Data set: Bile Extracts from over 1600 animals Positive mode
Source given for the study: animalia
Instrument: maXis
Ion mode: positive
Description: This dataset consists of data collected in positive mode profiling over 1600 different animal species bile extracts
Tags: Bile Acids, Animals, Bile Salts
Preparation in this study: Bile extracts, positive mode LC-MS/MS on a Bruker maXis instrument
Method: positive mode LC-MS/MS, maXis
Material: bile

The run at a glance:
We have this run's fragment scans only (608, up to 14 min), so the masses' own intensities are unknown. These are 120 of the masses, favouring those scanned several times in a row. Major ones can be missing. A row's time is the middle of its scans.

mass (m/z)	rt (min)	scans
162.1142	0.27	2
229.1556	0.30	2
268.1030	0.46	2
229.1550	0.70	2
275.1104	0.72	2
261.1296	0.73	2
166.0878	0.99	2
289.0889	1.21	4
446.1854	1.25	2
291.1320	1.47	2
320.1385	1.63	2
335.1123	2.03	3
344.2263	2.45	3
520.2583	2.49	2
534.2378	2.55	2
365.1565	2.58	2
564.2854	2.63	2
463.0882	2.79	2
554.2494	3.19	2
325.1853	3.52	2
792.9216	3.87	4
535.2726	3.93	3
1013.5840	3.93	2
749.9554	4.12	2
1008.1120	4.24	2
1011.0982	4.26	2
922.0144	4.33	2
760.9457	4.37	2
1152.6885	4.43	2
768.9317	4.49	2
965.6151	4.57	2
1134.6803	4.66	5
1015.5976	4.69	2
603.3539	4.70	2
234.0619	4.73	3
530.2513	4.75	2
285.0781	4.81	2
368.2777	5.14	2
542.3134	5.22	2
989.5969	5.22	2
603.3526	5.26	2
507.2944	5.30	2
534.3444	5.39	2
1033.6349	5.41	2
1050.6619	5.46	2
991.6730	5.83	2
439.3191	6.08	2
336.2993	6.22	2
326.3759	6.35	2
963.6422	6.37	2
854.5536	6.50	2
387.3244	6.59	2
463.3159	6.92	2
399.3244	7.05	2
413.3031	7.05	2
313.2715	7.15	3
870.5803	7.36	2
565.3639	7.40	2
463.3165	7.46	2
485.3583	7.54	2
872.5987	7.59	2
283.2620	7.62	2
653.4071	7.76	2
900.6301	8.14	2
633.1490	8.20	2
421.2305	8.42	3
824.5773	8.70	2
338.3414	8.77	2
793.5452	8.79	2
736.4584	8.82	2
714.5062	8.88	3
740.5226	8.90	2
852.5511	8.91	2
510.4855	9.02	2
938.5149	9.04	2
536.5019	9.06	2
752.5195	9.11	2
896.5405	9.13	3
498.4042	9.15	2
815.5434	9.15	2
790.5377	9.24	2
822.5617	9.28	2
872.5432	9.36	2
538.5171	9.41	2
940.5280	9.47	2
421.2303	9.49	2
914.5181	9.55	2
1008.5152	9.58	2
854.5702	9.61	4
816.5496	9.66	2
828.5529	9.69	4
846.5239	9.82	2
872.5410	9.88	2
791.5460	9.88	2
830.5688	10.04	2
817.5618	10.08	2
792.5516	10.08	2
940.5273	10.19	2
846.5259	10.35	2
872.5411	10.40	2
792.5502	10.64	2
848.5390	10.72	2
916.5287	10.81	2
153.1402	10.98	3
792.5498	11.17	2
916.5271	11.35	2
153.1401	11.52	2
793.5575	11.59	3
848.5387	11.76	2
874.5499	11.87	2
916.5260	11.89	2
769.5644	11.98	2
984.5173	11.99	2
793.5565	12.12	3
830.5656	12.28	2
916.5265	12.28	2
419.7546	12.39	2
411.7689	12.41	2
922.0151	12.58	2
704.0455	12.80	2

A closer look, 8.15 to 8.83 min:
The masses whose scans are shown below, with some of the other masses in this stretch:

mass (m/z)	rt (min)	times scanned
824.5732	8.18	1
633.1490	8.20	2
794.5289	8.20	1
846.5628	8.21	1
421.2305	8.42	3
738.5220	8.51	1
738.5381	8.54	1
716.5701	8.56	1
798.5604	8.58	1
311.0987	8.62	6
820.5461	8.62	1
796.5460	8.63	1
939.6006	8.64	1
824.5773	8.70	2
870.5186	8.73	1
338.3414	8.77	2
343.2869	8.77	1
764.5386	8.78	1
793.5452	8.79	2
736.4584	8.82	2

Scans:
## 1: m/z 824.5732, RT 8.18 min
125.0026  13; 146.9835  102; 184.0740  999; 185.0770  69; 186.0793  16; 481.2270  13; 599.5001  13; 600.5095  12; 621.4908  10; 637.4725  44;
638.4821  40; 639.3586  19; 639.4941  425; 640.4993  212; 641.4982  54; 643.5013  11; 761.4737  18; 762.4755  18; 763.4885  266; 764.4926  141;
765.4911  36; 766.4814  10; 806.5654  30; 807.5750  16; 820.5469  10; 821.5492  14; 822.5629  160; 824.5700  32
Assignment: Likely the lipid PC 38:5;O (C46H82NO9P, [M+H]+).
Peaks: 146.9835 C4H4O4P+ | 764.4926 C43H73O9P+• | 824.5700 C46H83NO9P+ precursor

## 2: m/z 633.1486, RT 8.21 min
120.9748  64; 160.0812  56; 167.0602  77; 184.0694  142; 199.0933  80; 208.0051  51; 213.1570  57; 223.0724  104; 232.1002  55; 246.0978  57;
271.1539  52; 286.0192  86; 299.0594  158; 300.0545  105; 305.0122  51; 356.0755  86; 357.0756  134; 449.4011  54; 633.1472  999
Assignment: Likely siloxane background ion. This scan alone may not settle the call.

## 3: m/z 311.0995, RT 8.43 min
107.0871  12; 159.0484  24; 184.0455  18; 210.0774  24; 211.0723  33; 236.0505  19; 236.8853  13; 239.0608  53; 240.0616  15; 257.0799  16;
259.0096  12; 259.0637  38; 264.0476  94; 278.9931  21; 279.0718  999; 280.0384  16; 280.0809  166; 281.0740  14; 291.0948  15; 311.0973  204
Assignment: Tentatively COC(=O)c1cccnc1Nc1cccc(C(F)(F)F)c1C (C15H13F3N2O2, [M+H]+).
Peaks: 239.0608 C11H9F2N2O2+ | 279.0718 C14H10F3N2O+ | 280.0809 C14H11F3N2O+• | 311.0973 C15H14F3N2O2+ precursor
Chance of each structure for C15H13F3N2O2 [M+H]+: COC(=O)c1cccnc1Nc1cccc(C(F)(F)F)c1C: 54% | other: 46%

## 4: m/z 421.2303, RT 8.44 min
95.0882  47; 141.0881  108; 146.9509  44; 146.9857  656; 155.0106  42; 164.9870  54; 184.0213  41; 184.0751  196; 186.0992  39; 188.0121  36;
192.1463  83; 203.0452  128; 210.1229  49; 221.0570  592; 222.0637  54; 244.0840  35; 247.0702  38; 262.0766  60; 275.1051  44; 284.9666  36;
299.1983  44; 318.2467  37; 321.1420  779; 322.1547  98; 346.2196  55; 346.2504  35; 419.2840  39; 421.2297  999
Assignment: Tentatively Tri(butoxyethyl)phosphate, CCCCOCCOP(=O)(OCCOCCCC)OCCOCCCC (C18H39O7P, [M+Na]+).

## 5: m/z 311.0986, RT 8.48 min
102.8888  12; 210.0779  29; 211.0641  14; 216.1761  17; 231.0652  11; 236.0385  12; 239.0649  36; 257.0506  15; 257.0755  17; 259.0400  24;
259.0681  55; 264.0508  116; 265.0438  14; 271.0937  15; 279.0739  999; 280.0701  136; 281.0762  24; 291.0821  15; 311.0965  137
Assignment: Tentatively COC(=O)c1cccnc1Nc1cccc(C(F)(F)F)c1C (C15H13F3N2O2, [M+H]+).
Peaks: 264.0508 C13H7F3N2O+• | 279.0739 C14H10F3N2O+ | 311.0965 C15H14F3N2O2+ precursor
Chance of each structure for C15H13F3N2O2 [M+H]+: COC(=O)c1cccnc1Nc1cccc(C(F)(F)F)c1C: 54% | other: 46%

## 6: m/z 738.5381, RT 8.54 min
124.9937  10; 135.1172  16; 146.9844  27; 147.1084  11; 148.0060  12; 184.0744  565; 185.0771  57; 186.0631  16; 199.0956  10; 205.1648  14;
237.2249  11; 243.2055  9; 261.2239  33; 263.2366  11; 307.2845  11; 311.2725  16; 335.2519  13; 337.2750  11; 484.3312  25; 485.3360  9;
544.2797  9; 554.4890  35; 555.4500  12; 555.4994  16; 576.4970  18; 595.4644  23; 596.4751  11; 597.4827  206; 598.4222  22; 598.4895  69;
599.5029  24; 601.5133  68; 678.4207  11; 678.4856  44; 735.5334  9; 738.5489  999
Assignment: C42H77NO7P+; most likely C42H76NO7P as [M+H]+. No structure assigned. Likely class: Glycerophospholipids. This scan alone may not settle the call.
Peaks: 146.9844 C4H4O4P+ | 599.5029 C39H67O4+ | 678.4856 C39H69NO6P+ | 738.5489 C42H77NO7P+ precursor

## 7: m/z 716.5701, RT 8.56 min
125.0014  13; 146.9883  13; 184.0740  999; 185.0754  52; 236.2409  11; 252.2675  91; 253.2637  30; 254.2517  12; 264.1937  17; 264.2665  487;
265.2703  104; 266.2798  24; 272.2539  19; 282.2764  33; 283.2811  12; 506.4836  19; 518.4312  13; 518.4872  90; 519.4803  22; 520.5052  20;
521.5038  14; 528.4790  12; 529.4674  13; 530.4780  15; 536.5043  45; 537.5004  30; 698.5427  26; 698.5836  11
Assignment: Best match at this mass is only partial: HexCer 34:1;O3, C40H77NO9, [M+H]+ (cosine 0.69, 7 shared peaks).

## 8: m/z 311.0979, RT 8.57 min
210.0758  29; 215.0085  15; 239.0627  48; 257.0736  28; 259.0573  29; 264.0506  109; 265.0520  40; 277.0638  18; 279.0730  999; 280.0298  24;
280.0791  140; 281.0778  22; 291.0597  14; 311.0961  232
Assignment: Tentatively COC(=O)c1cccnc1Nc1cccc(C(F)(F)F)c1C (C15H13F3N2O2, [M+H]+).
Peaks: 239.0627 C11H9F2N2O2+ | 264.0506 C13H7F3N2O+• | 279.0730 C14H10F3N2O+ | 311.0961 C15H14F3N2O2+ precursor
Chance of each structure for C15H13F3N2O2 [M+H]+: COC(=O)c1cccnc1Nc1cccc(C(F)(F)F)c1C: 54% | other: 46%

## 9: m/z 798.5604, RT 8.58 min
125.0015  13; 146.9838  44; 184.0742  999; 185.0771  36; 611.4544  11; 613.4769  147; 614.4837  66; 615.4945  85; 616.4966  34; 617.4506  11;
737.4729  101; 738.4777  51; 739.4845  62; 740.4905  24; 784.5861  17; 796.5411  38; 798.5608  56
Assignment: Likely the lipid PC 36:4;O (C44H80NO9P, [M+H]+).
Peaks: 146.9838 C4H4O4P+ | 615.4945 C39H67O5+ | 739.4845 C41H72O9P+ | 798.5608 C44H81NO9P+ precursor

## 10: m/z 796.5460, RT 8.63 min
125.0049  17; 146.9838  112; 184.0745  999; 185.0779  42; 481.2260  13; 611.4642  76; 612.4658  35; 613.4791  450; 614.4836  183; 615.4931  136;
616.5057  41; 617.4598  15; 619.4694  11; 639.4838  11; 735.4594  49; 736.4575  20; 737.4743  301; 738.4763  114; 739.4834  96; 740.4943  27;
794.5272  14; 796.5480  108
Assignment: Tentative composition C42H80NNaO9P+.
Peaks: 146.9838 C4H4O4P+ | 737.4743 C39H71NaO9P+ | 739.4834 C39H73NaO9P+ | 796.5480 C42H80NNaO9P+ precursor

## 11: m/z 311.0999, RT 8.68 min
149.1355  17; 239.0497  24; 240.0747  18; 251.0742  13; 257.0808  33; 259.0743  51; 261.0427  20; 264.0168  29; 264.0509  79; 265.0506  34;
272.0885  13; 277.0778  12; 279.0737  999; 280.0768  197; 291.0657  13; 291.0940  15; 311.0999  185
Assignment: Tentatively COC(=O)c1cccnc1Nc1cccc(C(F)(F)F)c1C (C15H13F3N2O2, [M+H]+).
Peaks: 279.0737 C14H10F3N2O+ | 311.0999 C15H14F3N2O2+ precursor
Chance of each structure for C15H13F3N2O2 [M+H]+: COC(=O)c1cccnc1Nc1cccc(C(F)(F)F)c1C: 53% | other: 47%

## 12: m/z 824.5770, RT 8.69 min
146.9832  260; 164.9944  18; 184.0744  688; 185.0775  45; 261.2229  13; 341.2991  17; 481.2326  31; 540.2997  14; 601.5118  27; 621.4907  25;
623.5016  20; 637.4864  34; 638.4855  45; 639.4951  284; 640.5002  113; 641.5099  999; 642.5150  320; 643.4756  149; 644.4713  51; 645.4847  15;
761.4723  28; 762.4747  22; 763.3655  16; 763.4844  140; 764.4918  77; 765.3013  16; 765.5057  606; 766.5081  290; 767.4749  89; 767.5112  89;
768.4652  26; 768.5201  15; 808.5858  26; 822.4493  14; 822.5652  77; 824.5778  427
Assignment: Tentatively the lipid PC 36:2;O (C44H84NO9P, [M+Na]+).
Peaks: 146.9832 C4H4O4P+ | 765.5057 C41H75NaO9P+ | 824.5778 C44H84NNaO9P+ precursor

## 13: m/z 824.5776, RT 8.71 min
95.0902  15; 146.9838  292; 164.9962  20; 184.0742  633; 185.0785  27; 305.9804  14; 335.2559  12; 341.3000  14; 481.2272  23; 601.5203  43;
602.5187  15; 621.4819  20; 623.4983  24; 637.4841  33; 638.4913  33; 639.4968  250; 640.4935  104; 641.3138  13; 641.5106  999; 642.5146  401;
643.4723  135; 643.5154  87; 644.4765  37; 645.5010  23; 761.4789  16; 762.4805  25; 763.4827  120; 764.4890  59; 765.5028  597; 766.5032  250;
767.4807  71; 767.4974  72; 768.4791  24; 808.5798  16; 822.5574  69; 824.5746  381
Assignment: Tentatively the lipid PC 36:2;O (C44H84NO9P, [M+Na]+).
Peaks: 146.9838 C4H4O4P+ | 765.5028 C41H75NaO9P+ | 824.5746 C44H84NNaO9P+ precursor

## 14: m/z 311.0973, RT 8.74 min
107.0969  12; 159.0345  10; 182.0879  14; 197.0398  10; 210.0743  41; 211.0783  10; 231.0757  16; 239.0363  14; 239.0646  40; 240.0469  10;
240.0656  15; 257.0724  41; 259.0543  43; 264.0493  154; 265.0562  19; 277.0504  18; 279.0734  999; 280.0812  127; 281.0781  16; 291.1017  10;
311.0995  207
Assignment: Tentatively COC(=O)c1cccnc1Nc1cccc(C(F)(F)F)c1C (C15H13F3N2O2, [M+H]+).
Peaks: 264.0493 C13H7F3N2O+• | 279.0734 C14H10F3N2O+ | 280.0812 C14H11F3N2O+• | 311.0995 C15H14F3N2O2+ precursor
Chance of each structure for C15H13F3N2O2 [M+H]+: COC(=O)c1cccnc1Nc1cccc(C(F)(F)F)c1C: 53% | other: 47%

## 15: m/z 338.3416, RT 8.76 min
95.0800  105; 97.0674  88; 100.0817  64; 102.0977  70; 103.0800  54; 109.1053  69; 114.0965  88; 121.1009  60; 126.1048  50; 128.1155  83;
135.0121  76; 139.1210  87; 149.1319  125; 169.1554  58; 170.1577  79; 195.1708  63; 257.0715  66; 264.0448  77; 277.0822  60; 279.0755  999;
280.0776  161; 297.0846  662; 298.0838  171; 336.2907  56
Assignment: Tentative composition C22H44NO+. This scan alone may not settle the call. Much of the strong signal is not assigned to this ion.

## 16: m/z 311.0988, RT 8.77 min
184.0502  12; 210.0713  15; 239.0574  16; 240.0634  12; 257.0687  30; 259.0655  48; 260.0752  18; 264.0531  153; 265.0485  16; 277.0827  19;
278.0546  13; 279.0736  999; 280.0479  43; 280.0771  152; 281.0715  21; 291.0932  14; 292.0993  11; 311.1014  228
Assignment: Tentatively COC(=O)c1cccnc1Nc1cccc(C(F)(F)F)c1C (C15H13F3N2O2, [M+H]+).
Peaks: 259.0655 C14H9F2N2O+ | 279.0736 C14H10F3N2O+ | 311.1014 C15H14F3N2O2+ precursor
Chance of each structure for C15H13F3N2O2 [M+H]+: COC(=O)c1cccnc1Nc1cccc(C(F)(F)F)c1C: 54% | other: 46%

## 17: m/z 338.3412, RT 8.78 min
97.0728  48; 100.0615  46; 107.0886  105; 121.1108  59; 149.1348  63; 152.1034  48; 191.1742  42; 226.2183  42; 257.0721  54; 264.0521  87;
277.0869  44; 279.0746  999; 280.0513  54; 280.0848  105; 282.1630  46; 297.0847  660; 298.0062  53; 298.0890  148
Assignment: Tentative composition C22H44NO+. This scan alone may not settle the call. Much of the strong signal is not assigned to this ion.

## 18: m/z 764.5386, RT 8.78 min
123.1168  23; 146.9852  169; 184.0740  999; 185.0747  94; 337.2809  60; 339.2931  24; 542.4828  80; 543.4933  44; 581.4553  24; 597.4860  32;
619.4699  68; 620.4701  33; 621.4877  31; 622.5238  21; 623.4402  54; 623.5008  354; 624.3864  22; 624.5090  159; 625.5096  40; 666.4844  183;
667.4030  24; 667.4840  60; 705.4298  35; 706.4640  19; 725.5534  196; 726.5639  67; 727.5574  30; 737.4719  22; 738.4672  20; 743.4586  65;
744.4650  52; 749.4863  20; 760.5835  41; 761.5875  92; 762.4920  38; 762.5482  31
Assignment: Tentatively the lipid PC 32:1;O2 (C40H78NO10P, [M+H]+).
Peaks: 619.4699 C34H68O7P+ | 623.5008 C34H72O7P+ | 624.5090 C37H71NO4P+ | 666.4844 C38H69NO6P+

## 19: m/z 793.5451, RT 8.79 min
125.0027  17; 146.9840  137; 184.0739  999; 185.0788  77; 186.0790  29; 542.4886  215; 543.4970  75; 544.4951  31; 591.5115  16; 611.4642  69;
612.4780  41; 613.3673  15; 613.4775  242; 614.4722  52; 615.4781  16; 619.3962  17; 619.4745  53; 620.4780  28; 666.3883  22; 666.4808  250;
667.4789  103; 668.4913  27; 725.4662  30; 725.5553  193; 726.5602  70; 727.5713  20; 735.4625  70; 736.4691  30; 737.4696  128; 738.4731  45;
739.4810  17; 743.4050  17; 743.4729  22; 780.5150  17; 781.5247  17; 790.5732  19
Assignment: Tentatively the lipid PC 36:7 (C44H74NO8P, [M+NH4]+).
Peaks: 146.9840 C4H4O4P+ | 619.4745 C41H63O4+

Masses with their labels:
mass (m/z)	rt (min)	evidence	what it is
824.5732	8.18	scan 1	likely PC 38:5;O, C46H82NO9P [M+H]+
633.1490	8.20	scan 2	probably a siloxane background ion
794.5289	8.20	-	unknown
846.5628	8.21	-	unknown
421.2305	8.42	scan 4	tentatively Tri(butoxyethyl)phosphate, C18H39O7P [M+Na]+, usually a lab contaminant
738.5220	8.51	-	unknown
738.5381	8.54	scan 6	probably C42H76NO7P [M+H]+
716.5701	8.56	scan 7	unknown
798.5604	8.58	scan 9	likely PC 36:4;O, C44H80NO9P [M+H]+
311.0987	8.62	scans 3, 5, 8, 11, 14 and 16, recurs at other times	tentatively COC(=O)c1cccnc1Nc1cccc(C(F)(F)F)c1C, C15H13F3N2O2 [M+H]+ (perhaps background, or a peak's tail)
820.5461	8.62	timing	probably [M+Na]+ of the molecule that gives 798.5604 (likely PC 36:4;O)
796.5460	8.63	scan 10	tentatively C42H80NNaO9P+
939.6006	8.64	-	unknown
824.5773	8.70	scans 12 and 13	tentatively PC 36:2;O, C44H84NO9P [M+Na]+
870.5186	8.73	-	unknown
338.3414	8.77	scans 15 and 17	tentatively C22H44NO+ (the spectrum may be mixed)
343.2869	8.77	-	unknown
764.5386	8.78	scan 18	tentatively PC 32:1;O2, C40H78NO10P [M+H]+
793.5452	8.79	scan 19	tentatively PC 36:7, C44H74NO8P [M+NH4]+
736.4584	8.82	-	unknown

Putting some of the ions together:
- At 8.58 min, 2 masses probably come from one molecule, likely PC 36:4;O (C44H80NO9P): 798.5604 [M+H]+ and 820.5461 [M+Na]+.